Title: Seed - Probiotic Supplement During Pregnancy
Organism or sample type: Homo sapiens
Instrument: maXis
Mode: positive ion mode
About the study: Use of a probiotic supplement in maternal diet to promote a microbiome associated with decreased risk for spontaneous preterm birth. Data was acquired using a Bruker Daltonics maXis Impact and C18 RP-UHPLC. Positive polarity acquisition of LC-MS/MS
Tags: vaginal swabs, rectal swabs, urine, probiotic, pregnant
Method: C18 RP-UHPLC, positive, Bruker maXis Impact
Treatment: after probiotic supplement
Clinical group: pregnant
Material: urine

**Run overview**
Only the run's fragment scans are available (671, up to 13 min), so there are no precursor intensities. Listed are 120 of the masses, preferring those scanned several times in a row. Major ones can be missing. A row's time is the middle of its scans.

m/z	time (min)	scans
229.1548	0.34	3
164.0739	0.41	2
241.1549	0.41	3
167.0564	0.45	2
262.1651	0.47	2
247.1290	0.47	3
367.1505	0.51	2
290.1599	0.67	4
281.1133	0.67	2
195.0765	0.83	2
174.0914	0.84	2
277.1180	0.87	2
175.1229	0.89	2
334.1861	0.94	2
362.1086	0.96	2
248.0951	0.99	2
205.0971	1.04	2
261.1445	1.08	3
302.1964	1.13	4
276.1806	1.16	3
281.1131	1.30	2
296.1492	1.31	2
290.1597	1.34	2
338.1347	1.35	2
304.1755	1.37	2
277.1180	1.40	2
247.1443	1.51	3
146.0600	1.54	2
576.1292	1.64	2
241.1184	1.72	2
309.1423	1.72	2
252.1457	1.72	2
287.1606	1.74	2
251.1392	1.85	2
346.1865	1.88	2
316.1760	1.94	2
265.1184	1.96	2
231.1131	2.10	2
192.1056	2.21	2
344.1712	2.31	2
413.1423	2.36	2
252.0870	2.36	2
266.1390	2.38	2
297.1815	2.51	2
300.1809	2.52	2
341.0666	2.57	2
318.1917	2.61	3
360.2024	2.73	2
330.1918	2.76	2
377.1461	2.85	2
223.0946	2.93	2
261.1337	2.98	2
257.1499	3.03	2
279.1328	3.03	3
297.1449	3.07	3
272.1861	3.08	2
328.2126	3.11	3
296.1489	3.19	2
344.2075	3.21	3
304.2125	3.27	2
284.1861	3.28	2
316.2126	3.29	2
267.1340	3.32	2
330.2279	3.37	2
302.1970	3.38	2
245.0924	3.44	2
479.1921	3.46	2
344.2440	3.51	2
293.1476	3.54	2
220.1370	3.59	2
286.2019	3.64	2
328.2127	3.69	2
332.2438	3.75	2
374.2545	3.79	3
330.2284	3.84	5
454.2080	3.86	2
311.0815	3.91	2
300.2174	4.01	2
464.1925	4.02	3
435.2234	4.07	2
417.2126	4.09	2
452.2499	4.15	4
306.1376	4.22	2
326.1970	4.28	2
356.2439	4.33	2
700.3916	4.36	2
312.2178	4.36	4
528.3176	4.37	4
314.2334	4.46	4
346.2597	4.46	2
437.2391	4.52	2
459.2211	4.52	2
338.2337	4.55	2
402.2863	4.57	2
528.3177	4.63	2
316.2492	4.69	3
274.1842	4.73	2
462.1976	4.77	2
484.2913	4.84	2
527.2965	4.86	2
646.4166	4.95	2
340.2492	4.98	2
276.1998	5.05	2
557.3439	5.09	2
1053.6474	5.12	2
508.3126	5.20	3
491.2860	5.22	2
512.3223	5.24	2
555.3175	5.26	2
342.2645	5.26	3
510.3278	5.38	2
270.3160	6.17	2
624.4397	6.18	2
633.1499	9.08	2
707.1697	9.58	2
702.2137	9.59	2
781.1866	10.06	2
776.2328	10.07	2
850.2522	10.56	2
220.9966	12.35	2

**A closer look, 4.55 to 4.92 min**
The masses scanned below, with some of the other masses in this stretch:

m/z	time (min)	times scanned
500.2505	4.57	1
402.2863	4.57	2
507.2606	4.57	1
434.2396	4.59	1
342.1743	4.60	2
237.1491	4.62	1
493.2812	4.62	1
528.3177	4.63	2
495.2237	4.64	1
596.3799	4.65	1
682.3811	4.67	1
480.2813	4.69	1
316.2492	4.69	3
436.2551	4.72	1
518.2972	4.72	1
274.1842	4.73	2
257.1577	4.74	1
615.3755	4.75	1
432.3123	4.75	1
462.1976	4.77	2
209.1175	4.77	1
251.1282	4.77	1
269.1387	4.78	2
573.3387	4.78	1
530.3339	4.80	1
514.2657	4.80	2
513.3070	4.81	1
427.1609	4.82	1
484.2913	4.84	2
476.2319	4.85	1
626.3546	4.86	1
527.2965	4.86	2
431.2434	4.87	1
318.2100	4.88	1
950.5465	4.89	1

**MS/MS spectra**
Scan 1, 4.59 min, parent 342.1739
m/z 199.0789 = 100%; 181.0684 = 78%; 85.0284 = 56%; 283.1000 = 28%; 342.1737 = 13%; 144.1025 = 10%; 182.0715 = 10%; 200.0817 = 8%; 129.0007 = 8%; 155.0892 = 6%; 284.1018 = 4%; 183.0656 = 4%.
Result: Precursor loses C3H9N to 283.1000. Tentative formulas, best first: C17H28NO4S+, score 0.79. If right, neutral C17H27NO4S, [M+H]+. If C17H28NO4S+: assigned ions: 283.1000 C14H19O4S+, 199.0789 C10H15O2S+, 181.0684 C10H13OS+, 155.0892 C9H15S+, 144.1025 C7H14NO2+, 129.0007 C5H5O2S+, 85.0284 C4H5O2+. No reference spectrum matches.

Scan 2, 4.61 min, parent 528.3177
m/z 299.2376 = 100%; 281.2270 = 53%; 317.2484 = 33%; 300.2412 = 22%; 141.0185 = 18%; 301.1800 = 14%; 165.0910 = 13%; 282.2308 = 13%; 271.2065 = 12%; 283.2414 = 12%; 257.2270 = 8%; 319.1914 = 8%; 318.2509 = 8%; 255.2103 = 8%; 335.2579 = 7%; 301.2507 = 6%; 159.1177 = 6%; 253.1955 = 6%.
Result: Likely formula C27H42O9 ([M+NH4]+, ion C27H46NO9+). (p = 0.92).
Peak assignments: 141.0185 C6H5O4+ | 159.1177 C12H15+ | 165.0910 C10H13O2+ | 253.1955 C19H25+ | 255.2103 C19H27+ | 257.2270 C19H29+ | 271.2065 C19H27O+ | 281.2270 C21H29+ | 283.2414 C21H31+ | 299.2376 C21H31O+ | 317.2484 C21H33O2+ | 319.1914 C19H27O4+ | 335.2579 C21H35O3+

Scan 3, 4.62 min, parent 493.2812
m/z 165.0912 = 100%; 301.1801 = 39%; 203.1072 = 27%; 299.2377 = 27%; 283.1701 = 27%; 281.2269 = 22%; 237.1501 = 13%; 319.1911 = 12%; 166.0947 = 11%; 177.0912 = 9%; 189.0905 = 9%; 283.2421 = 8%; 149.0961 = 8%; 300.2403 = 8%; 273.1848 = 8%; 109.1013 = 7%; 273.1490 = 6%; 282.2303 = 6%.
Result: Elutes with scan 2, and together they fit one molecule, C27H42O9, as [M+NH4]+ there and [M+H-H2O]+ here. So this ion is probably C27H41O8+.
Peak assignments: 109.1013 C8H13+ | 149.0961 C10H13O+ | 165.0912 C10H13O2+ | 177.0912 C11H13O2+ | 189.0905 C12H13O2+ | 203.1072 C13H15O2+ | 273.1490 C17H21O3+ | 273.1848 C18H25O2+ | 281.2269 C21H29+ | 283.1701 C19H23O2+ | 283.2421 C21H31+ | 299.2377 C21H31O+ | 301.1801 C19H25O3+ | 319.1911 C19H27O4+

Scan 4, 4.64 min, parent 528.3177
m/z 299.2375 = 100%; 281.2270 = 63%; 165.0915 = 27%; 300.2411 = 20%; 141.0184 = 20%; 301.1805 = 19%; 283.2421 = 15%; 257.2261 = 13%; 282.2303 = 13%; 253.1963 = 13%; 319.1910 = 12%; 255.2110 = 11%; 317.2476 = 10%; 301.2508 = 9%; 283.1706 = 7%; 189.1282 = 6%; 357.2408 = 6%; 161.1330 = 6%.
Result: Likely formula C27H42O9 ([M+NH4]+, ion C27H46NO9+). (p = 0.92).
Ranked candidates for C27H42O9 [M+NH4]+: 17alpha-hydroxypregnanolone glucuronide, CC(=O)C1(O)CCC2C3CCC4CC(OC5OC(C(=O)O)C(O)C(O)C5O)CCC4(C)C3CCC21C: 0.23 | not listed: 0.77
Peak assignments: 141.0184 C6H5O4+ | 161.1330 C12H17+ | 165.0915 C10H13O2+ | 189.1282 C13H17O+ | 255.2110 C19H27+ | 257.2261 C19H29+ | 281.2270 C21H29+ | 283.2421 C21H31+ | 299.2375 C21H31O+ | 317.2476 C21H33O2+ | 319.1910 C19H27O4+

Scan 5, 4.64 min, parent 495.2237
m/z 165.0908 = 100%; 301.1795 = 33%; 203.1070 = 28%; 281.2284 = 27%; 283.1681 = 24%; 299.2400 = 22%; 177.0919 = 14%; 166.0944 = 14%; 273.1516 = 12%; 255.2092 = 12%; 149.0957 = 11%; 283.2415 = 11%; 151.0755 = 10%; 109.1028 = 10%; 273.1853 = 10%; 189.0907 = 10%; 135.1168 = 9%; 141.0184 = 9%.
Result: Best ion formula, uncertain: C25H35O10+. A better scan would help confirm this. (p = 0.89).
Peak assignments: 135.1168 C10H15+ | 141.0184 C6H5O4+ | 149.0957 C10H13O+ | 151.0755 C9H11O2+ | 165.0908 C10H13O2+ | 177.0919 C11H13O2+ | 189.0907 C12H13O2+ | 203.1070 C13H15O2+ | 273.1853 C18H25O2+ | 283.2415 C21H31+ | 301.1795 C19H25O3+

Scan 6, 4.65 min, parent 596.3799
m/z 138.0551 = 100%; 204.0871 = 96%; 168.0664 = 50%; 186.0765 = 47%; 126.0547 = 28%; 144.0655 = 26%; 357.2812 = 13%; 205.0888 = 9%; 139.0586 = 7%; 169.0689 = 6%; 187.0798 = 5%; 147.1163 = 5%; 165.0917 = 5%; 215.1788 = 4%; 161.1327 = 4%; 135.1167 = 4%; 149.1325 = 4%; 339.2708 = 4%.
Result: Tentatively CC(=O)NC1C(OC2CC3C4CCC(C(C)CCC(=O)O)C4(C)CCC3C3(C)CCC(O)CC23)OC(CO)C(O)C1O or a related isomer (C32H53NO9, [M+H]+). (p = 0.52).
Ranked candidates for C32H53NO9 [M+H]+: CC(=O)NC1C(OC2CC3C4CCC(C(C)CCC(=O)O)C4(C)CCC3C3(C)CCC(O)CC23)OC(CO)C(O)C1O: 0.11 | CC(=O)NC1C(OC2CCC3(C)C(C2)CC(O)C2C3CCC3(C)C(C(C)CCC(=O)O)CCC23)OC(CO)C(O)C1O: 0.08 | CC(=O)NC1C(OC2CC3CC(O)CCC3(C)C3CCC4(C)C(C(C)CCC(=O)O)CCC4C23)OC(CO)C(O)C1O: 0.05 | CC(=O)NC1C(OC2CCC3(C)C(CCC4C3CC(O)C3(C)C(C(C)CCC(=O)O)CCC43)C2)OC(CO)C(O)C1O: 0.05 | CC(=O)NC1C(OC2CCC3(C)C(C2)C(O)CC2C4CCC(C(C)CCC(=O)O)C4(C)CCC23)OC(CO)C(O)C1O: 0.04 | not listed: 0.67
Peak assignments: 126.0547 C6H8NO2+ | 138.0551 C7H8NO2+ | 144.0655 C6H10NO3+ | 147.1163 C11H15+ | 165.0917 C10H13O2+ | 168.0664 C8H10NO3+ | 186.0765 C8H12NO4+ | 204.0871 C8H14NO5+ | 215.1788 C16H23+

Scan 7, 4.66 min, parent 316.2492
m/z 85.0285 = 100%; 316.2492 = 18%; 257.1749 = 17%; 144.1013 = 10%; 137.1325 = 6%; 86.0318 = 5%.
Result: Fragments are those of a acylcarnitine. Mass fits CAR 10:0, C17H33NO4, as [M+H]+.
Peak assignments: 85.0285 C4H5O2+ | 137.1325 C10H17+ | 144.1013 C7H14NO2+ | 257.1749 C14H25O4+ (C3H9N lost) | 316.2492 C17H34NO4+ precursor

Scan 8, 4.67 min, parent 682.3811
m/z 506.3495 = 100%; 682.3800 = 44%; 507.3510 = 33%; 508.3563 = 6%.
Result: Precursor loses C6H8O6 to 506.3495. Tentative formulas, best first: C35H56NO12+, score 0.54. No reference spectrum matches.

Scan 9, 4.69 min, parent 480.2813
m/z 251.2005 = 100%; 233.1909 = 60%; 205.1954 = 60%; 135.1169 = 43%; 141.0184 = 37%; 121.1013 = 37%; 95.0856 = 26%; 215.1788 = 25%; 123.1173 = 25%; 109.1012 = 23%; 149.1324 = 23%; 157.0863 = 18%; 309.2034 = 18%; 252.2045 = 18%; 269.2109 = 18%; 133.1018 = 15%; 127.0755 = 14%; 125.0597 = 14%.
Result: Likely formula C22H38O10 ([M+NH4]+, ion C22H42NO10+). (p = 0.74).
Peak assignments: 95.0856 C7H11+ | 109.1012 C8H13+ | 121.1013 C9H13+ | 123.1173 C9H15+ | 125.0597 C7H9O2+ | 127.0755 C7H11O2+ | 133.1018 C10H13+ | 135.1169 C10H15+ | 141.0184 C6H5O4+ | 149.1324 C11H17+ | 157.0863 C8H13O3+ | 205.1954 C15H25+ | 215.1788 C16H23+ | 233.1909 C16H25O+ | 251.2005 C16H27O2+ | 269.2109 C16H29O3+

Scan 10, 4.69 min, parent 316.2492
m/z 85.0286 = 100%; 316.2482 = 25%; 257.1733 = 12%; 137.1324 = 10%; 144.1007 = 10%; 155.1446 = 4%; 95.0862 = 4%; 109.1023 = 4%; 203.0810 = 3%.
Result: CAR 10:0, C17H33NO4, [M+H]+; acylcarnitine by its class-specific fragments.
Peak assignments: 85.0286 C4H5O2+ | 137.1324 C10H17+ | 316.2482 C17H34NO4+ precursor

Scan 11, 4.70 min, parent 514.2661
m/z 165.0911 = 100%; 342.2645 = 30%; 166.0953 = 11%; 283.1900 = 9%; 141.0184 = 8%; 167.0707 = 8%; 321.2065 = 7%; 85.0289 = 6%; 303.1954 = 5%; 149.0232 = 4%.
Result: Composition C25H40NO10+; not identified further. (p = 0.97).
Peak assignments: 85.0289 C4H5O2+ | 141.0184 C6H5O4+ | 149.0232 C8H5O3+ | 165.0911 C10H13O2+ | 167.0707 C9H11O3+ | 283.1900 C16H27O4+ | 303.1954 C19H27O3+ | 321.2065 C19H29O4+ | 342.2645 C19H36NO4+

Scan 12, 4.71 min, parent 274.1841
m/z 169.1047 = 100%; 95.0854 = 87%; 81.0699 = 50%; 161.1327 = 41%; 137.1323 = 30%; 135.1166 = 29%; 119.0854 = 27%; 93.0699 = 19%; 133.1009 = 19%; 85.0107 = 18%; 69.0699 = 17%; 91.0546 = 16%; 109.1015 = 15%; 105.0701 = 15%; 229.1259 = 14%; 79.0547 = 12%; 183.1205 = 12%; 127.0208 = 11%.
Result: Best ion formula, uncertain: C14H28NO2S+. (p = 0.76).
Peak assignments: 69.0699 C5H9+ | 79.0547 C6H7+ | 81.0699 C6H9+ | 85.0107 C4H5S+ | 91.0546 C7H7+ | 93.0699 C7H9+ | 95.0854 C7H11+ | 105.0701 C8H9+ | 109.1015 C8H13+ | 119.0854 C9H11+ | 127.0208 C6H7OS+ | 133.1009 C10H13+ | 135.1166 C10H15+ | 137.1323 C10H17+ | 161.1327 C12H17+ | 169.1047 C10H17S+ | 183.1205 C11H19S+ (C3H9NO2 lost) | 229.1259 C12H21O2S+ (C2H7N lost)

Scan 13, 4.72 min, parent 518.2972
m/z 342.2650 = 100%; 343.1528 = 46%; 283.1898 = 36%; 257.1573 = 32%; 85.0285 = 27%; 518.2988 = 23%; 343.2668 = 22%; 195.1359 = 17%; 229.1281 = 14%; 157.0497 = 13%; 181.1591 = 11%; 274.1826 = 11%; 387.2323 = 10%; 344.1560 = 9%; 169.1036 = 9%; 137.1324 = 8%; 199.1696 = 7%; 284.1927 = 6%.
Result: Precursor loses C6H8O6 to 342.2650. By mass alone: 157.0497 C7H9O4+, 137.1324 C10H17+, 85.0285 C4H5O2+. Formula: undetermined. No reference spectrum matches.

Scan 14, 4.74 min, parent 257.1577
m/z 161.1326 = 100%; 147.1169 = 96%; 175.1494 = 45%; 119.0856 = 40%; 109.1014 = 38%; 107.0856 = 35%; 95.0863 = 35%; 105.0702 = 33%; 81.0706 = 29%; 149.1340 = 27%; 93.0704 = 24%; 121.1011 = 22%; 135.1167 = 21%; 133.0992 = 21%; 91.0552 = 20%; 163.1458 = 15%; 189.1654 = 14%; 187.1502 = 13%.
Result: Best ion formula, uncertain: C14H25O2S+. Another ion of the same compound would help confirm this. (p = 0.68).
Peak assignments: 81.0706 C6H9+ | 91.0552 C7H7+ | 93.0704 C7H9+ | 95.0863 C7H11+ | 105.0702 C8H9+ | 107.0856 C8H11+ | 109.1014 C8H13+ | 119.0856 C9H11+ | 121.1011 C9H13+ | 135.1167 C10H15+ | 147.1169 C11H15+ | 161.1326 C12H17+

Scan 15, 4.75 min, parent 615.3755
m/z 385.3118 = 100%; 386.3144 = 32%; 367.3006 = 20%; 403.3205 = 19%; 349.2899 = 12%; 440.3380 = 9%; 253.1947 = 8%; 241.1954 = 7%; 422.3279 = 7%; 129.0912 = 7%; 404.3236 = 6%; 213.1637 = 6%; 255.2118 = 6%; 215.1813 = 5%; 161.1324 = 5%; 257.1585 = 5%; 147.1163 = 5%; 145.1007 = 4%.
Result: Likely formula C32H54O11 ([M+H]+, ion C32H55O11+). (p = 0.93).
Peak assignments: 129.0912 C7H13O2+ | 145.1007 C11H13+ | 147.1163 C11H15+ | 161.1324 C12H17+ | 213.1637 C16H21+ | 241.1954 C18H25+ | 253.1947 C19H25+ | 255.2118 C19H27+ | 385.3118 C26H41O2+ | 403.3205 C26H43O3+

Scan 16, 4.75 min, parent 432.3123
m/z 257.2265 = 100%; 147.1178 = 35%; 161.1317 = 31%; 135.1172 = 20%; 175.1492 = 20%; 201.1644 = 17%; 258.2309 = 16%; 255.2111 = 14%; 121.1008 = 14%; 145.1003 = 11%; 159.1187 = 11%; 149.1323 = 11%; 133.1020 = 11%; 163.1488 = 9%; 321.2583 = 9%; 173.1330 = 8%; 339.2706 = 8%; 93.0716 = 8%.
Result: Composition C26H42NO4+; not identified further. (p = 1.00).
Peak assignments: 121.1008 C9H13+ | 133.1020 C10H13+ | 135.1172 C10H15+ | 145.1003 C11H13+ | 147.1178 C11H15+ | 149.1323 C11H17+ | 161.1317 C12H17+ | 163.1488 C12H19+ | 173.1330 C13H17+ | 175.1492 C13H19+ | 201.1644 C15H21+ | 255.2111 C19H27+ | 257.2265 C19H29+ | 321.2583 C24H33+

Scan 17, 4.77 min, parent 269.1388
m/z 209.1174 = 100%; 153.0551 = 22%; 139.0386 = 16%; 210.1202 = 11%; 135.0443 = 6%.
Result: Likely formula C14H20O5 ([M+H]+, ion C14H21O5+). (p = 0.96).
Ranked candidates for C14H20O5 [M+H]+: CCCCCc1oc(CCC(=O)O)c(C(=O)O)c1C: 0.59 | not listed: 0.41
Peak assignments: 135.0443 C8H7O2+ | 139.0386 C7H7O3+ | 153.0551 C8H9O3+ | 209.1174 C12H17O3+ (C2H4O2 lost)

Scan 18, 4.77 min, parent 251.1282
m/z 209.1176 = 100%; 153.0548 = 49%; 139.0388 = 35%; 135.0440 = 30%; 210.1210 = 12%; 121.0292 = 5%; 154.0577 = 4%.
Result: Elutes with scan 17, and together they fit one molecule, C14H20O5, as [M+H]+ there and [M+H-H2O]+ here. So this ion is probably C14H19O4+.
Peak assignments: 121.0292 C7H5O2+ | 135.0440 C8H7O2+ | 139.0388 C7H7O3+ | 153.0548 C8H9O3+ (C6H10O lost) | 209.1176 C12H17O3+ (C2H2O lost)

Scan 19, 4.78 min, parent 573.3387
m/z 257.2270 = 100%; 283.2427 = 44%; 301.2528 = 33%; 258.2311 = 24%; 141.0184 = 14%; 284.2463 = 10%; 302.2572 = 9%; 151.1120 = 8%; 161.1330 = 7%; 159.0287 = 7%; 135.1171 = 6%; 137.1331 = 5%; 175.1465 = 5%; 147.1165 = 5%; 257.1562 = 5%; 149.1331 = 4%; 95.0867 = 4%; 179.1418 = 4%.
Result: By mass alone: 161.1330 C12H17+, 151.1120 C10H15O+, 141.0184 C6H5O4+, 137.1331 C10H17+, 135.1171 C10H15+. Tentative formulas, best first: C28H49N2O10+, score 0.36. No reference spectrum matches.

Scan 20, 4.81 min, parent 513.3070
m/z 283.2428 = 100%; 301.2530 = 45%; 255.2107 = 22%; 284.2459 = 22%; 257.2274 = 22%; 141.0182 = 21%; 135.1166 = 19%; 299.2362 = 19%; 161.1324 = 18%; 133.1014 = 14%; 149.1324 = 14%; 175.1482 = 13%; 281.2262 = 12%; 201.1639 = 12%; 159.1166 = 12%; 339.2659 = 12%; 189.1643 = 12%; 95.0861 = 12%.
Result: Likely formula C27H44O9 ([M+H]+, ion C27H45O9+). (p = 0.97).
Peak assignments: 95.0861 C7H11+ | 133.1014 C10H13+ | 135.1166 C10H15+ | 141.0182 C6H5O4+ | 149.1324 C11H17+ | 159.1166 C12H15+ | 161.1324 C12H17+ | 175.1482 C13H19+ | 189.1643 C14H21+ | 201.1639 C15H21+ | 255.2107 C19H27+ | 257.2274 C19H29+ | 281.2262 C21H29+ | 283.2428 C21H31+ | 299.2362 C21H31O+ | 301.2530 C21H33O+

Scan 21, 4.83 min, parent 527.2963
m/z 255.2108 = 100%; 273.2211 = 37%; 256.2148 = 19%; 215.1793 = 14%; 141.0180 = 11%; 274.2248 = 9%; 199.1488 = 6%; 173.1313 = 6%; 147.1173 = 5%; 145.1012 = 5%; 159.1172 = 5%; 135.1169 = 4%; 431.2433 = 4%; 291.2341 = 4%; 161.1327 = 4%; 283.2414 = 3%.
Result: By mass alone: 147.1173 C11H15+. Tentative formulas, best first: C26H43N2O9+, score 0.41. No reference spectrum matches.

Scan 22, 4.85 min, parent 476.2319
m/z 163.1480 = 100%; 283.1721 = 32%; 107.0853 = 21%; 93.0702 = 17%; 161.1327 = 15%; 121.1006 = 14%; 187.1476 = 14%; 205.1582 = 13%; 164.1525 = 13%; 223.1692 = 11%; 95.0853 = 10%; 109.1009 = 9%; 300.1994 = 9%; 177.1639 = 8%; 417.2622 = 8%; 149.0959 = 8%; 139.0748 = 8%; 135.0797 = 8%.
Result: By mass alone: 163.1480 C12H19+, 161.1327 C12H17+, 149.0959 C10H13O+, 121.1006 C9H13+, 109.1009 C8H13+, 107.0853 C8H11+, 95.0853 C7H11+, 93.0702 C7H9+. Tentative formulas, best first: C22H38NO8S+, score 0.47. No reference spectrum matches.

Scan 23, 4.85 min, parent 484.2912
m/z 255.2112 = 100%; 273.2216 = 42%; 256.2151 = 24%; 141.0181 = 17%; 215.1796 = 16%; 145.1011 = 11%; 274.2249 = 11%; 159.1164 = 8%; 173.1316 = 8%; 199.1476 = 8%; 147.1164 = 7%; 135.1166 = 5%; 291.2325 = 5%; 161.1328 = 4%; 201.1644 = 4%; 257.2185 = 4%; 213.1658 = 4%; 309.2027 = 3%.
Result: [M+NH4]+ of C25H38O8; probably Androsterone glucuronide, CC12CCC3C(CCC4CC(OC5OC(C(=O)O)C(O)C(O)C5O)CCC43C)C1CCC2=O or a near isomer. (p = 0.74). Class: Steroids and steroid derivatives.
Peak assignments: 135.1166 C10H15+ | 141.0181 C6H5O4+ | 145.1011 C11H13+ | 147.1164 C11H15+ | 159.1164 C12H15+ | 161.1328 C12H17+ | 173.1316 C13H17+ | 199.1476 C15H19+ | 215.1796 C16H23+ | 255.2112 C19H27+ | 273.2216 C19H29O+ | 291.2325 C19H31O2+

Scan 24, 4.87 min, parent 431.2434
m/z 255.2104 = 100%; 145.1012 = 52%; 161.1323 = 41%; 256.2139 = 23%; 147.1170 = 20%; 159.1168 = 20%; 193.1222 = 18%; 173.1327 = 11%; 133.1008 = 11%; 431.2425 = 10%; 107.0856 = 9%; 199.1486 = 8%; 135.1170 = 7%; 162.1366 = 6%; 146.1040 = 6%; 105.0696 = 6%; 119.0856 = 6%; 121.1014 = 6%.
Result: Elutes with scan 23, and the two masses fit one molecule, C25H38O8, as [M+NH4]+ there and [M+H-2H2O]+ here. [M+H-2H2O]+ of C25H38O8; probably Androsterone glucuronide, CC12CCC3C(CCC4CC(OC5OC(C(=O)O)C(O)C(O)C5O)CCC43C)C1CCC2=O or a near isomer. (p = 0.81). Class: Steroids and steroid derivatives.
Peak assignments: 105.0696 C8H9+ | 107.0856 C8H11+ | 119.0856 C9H11+ | 121.1014 C9H13+ | 133.1008 C10H13+ | 135.1170 C10H15+ | 145.1012 C11H13+ | 147.1170 C11H15+ | 159.1168 C12H15+ | 161.1323 C12H17+ | 173.1327 C13H17+ | 193.1222 C12H17O2+ | 199.1486 C15H19+ | 255.2104 C19H27+ | 431.2425 C25H35O6+ precursor

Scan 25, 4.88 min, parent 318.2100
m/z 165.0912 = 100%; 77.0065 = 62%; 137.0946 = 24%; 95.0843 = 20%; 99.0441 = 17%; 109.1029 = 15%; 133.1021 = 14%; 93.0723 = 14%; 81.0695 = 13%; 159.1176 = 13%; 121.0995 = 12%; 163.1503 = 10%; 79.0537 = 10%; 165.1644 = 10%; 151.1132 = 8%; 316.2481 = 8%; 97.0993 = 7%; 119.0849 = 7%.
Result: Best ion formula, uncertain: C16H32NO3S+. (p = 0.59).
Peak assignments: 77.0065 C2H5OS+ | 79.0537 C6H7+ | 81.0695 C6H9+ | 99.0441 C5H7O2+ | 119.0849 C9H11+ | 133.1021 C10H13+ | 159.1176 C12H15+ | 165.0912 C10H13O2+ | 165.1644 C12H21+

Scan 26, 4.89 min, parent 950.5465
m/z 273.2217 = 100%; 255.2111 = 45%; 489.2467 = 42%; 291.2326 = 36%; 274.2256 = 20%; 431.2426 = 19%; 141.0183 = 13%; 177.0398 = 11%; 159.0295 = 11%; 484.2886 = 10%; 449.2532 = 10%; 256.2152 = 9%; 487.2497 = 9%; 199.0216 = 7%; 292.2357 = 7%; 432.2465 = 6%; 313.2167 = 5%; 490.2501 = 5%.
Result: Appears at about the same time as scan 23, and the two masses fit one molecule, C25H38O8, as [M+NH4]+ there and [2M+NH4]+ here. [2M+NH4]+ of C25H38O8; probably Androsterone glucuronide, CC12CCC3C(CCC4CC(OC5OC(C(=O)O)C(O)C(O)C5O)CCC43C)C1CCC2=O or a near isomer. Another ion of the same compound would help confirm this. (p = 0.75).
Peak assignments: 141.0183 C6H5O4+ | 159.0295 C6H7O5+ | 177.0398 C6H9O6+ | 255.2111 C19H27+ | 273.2217 C19H29O+ | 291.2326 C19H31O2+ | 313.2167 C21H29O2+ | 431.2426 C25H35O6+ | 449.2532 C25H37O7+ | 487.2497 C31H35O5+ | 489.2467 C27H37O8+

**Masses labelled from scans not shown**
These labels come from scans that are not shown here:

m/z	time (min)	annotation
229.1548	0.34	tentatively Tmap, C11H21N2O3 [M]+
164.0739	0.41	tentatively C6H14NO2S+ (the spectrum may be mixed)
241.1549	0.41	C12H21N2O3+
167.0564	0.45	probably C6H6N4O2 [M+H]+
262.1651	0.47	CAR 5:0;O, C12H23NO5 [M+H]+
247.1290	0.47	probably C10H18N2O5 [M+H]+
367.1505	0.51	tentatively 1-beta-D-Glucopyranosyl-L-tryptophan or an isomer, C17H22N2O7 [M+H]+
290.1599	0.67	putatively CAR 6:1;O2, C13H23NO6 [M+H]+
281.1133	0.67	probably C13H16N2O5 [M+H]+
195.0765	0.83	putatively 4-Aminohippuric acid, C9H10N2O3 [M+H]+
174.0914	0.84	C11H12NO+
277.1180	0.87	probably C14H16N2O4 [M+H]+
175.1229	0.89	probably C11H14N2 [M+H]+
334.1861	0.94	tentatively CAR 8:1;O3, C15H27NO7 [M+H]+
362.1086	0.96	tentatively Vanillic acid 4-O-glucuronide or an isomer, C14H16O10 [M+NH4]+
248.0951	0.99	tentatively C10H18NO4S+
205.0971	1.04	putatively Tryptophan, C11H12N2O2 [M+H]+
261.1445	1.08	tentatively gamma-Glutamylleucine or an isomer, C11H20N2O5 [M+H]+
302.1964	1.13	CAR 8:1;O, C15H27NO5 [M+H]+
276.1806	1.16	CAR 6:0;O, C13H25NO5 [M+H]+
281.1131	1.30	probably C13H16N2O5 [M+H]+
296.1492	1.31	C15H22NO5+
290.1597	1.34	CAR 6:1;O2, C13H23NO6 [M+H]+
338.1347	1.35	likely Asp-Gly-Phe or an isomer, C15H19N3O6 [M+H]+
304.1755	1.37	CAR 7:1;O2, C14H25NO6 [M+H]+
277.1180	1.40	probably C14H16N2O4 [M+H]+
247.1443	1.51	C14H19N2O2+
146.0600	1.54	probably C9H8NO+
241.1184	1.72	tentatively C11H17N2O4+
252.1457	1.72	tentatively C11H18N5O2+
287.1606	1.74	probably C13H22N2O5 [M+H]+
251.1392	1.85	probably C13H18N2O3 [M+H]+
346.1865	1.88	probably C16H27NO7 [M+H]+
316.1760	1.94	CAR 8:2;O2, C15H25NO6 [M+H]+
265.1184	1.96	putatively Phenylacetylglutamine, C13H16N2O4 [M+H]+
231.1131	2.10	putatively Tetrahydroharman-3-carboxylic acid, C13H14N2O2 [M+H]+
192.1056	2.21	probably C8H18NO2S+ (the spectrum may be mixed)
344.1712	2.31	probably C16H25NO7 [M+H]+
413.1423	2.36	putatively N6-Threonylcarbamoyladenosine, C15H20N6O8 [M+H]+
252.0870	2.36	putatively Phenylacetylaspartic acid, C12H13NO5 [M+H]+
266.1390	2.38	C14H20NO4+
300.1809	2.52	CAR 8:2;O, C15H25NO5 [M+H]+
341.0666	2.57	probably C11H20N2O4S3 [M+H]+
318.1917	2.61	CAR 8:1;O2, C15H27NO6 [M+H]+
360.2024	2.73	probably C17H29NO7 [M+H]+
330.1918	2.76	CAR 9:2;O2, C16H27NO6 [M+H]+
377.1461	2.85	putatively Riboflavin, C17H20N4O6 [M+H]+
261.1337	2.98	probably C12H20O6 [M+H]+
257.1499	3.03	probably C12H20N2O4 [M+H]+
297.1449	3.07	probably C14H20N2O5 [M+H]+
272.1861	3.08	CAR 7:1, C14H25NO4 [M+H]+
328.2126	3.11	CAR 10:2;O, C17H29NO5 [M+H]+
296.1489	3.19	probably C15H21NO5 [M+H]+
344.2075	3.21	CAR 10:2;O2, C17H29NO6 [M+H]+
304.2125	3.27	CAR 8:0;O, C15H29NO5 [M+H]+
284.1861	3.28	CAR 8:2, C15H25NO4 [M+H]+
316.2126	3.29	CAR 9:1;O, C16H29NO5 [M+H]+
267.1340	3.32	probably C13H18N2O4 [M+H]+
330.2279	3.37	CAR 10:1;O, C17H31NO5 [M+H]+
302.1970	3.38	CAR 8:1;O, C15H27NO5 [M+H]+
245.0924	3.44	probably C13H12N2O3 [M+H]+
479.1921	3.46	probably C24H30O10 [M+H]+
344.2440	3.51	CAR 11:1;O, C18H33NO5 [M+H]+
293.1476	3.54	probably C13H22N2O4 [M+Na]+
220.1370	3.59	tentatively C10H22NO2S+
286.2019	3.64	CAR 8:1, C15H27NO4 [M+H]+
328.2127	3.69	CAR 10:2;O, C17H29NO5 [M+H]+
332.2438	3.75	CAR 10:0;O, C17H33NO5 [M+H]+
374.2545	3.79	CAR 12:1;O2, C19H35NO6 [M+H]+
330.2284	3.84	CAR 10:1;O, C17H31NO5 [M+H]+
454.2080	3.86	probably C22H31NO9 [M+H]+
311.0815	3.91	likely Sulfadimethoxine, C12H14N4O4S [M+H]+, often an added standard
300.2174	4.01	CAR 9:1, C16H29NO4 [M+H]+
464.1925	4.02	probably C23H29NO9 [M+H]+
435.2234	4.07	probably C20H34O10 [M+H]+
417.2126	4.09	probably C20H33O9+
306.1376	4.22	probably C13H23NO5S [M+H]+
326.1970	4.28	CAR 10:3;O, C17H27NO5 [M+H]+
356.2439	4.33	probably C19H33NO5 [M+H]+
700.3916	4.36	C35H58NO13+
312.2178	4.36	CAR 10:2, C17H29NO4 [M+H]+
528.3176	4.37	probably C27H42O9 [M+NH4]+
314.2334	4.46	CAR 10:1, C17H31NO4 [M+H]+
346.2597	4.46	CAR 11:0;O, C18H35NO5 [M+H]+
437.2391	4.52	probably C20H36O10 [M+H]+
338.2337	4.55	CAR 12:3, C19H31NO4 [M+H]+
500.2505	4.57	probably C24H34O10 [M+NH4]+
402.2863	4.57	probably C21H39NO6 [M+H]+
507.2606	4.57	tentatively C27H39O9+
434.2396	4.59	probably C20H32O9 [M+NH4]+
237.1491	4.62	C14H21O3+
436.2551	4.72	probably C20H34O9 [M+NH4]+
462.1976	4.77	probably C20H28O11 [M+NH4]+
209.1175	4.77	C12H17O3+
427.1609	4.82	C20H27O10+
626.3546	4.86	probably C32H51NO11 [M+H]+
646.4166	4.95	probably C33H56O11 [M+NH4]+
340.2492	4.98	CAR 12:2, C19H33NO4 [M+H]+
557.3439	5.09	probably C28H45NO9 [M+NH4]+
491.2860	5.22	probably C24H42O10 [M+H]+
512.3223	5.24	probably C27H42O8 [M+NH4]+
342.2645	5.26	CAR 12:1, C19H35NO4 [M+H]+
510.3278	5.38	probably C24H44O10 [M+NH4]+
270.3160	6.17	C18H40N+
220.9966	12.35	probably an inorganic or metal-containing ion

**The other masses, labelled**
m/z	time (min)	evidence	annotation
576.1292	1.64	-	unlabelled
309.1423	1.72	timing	probably [M+Na]+ of the molecule that gives 287.1606 (C13H22N2O5)
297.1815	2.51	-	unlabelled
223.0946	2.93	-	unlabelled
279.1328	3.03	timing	probably [M+Na]+ of the molecule that gives 257.1499 (C12H20N2O4)
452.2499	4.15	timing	probably [M+NH4]+ of the molecule that gives 435.2234 (C20H34O10)
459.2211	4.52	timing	probably [M+Na]+ of the molecule that gives 437.2391 (C20H36O10)
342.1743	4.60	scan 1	unlabelled
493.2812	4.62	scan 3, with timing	probably [M+H-H2O]+ of the molecule that gives 528.3177 (C27H42O9)
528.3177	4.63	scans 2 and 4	probably C27H42O9 [M+NH4]+
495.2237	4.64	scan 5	tentatively C25H35O10+
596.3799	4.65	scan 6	tentatively CC(=O)NC1C(OC2CC3C4CCC(C(C)CCC(=O)O)C4(C)CCC3C3(C)CCC(O)CC23)OC(CO)C(O)C1O or an isomer, C32H53NO9 [M+H]+
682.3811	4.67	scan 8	unlabelled
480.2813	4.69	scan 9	probably C22H38O10 [M+NH4]+
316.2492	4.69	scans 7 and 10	CAR 10:0, C17H33NO4 [M+H]+
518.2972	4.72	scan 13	unlabelled
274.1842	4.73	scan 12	tentatively C14H28NO2S+
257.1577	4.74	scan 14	tentatively C14H25O2S+
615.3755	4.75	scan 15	probably C32H54O11 [M+H]+
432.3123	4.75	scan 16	C26H42NO4+
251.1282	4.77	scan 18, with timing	probably [M+H-H2O]+ of the molecule that gives 269.1387 (C14H20O5)
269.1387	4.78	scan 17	probably C14H20O5 [M+H]+
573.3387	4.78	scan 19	unlabelled
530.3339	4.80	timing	probably [M+NH4]+ of the molecule that gives 513.3070 (C27H44O9)
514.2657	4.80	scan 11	C25H40NO10+
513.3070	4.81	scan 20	probably C27H44O9 [M+H]+
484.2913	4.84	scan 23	likely Androsterone glucuronide or an isomer, C25H38O8 [M+NH4]+
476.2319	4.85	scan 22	unlabelled
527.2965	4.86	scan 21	unlabelled
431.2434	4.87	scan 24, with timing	probably [M+H-2H2O]+ of the molecule that gives 484.2913 (likely Androsterone glucuronide or an isomer)
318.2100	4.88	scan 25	tentatively C16H32NO3S+
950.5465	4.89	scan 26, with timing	probably [2M+NH4]+ of the molecule that gives 484.2913 (likely Androsterone glucuronide or an isomer)
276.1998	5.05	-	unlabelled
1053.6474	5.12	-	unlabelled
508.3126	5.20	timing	probably [M+NH4]+ of the molecule that gives 491.2860 (C24H42O10)
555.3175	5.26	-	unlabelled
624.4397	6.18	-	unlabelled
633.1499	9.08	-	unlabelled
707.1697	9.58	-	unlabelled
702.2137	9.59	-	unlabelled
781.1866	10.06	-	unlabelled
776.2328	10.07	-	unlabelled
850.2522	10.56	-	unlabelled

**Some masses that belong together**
- At 1.74 min, 2 masses probably come from one molecule, C13H22N2O5: 287.1606 [M+H]+ and 309.1423 [M+Na]+.
- At 3.03 min, 2 masses probably come from one molecule, C12H20N2O4: 257.1499 [M+H]+ and 279.1328 [M+Na]+.
- At 4.07 min, 2 masses probably come from one molecule, C20H34O10: 435.2234 [M+H]+ and 452.2499 [M+NH4]+.
- At 4.52 min, 2 masses probably come from one molecule, C20H36O10: 437.2391 [M+H]+ and 459.2211 [M+Na]+.
- At 4.63 min, 2 masses probably come from one molecule, C27H42O9: 528.3177 [M+NH4]+ and 493.2812 [M+H-H2O]+.
- At 4.78 min, 2 masses probably come from one molecule, C14H20O5: 269.1387 [M+H]+ and 251.1282 [M+H-H2O]+.
- At 4.81 min, 2 masses probably come from one molecule, C27H44O9: 513.3070 [M+H]+ and 530.3339 [M+NH4]+.
- At 4.84 min, 3 masses probably come from one molecule, likely Androsterone glucuronide or an isomer (C25H38O8): 484.2913 [M+NH4]+, 431.2434 [M+H-2H2O]+ and 950.5465 [2M+NH4]+.
- At 5.22 min, 2 masses probably come from one molecule, C24H42O10: 491.2860 [M+H]+ and 508.3126 [M+NH4]+.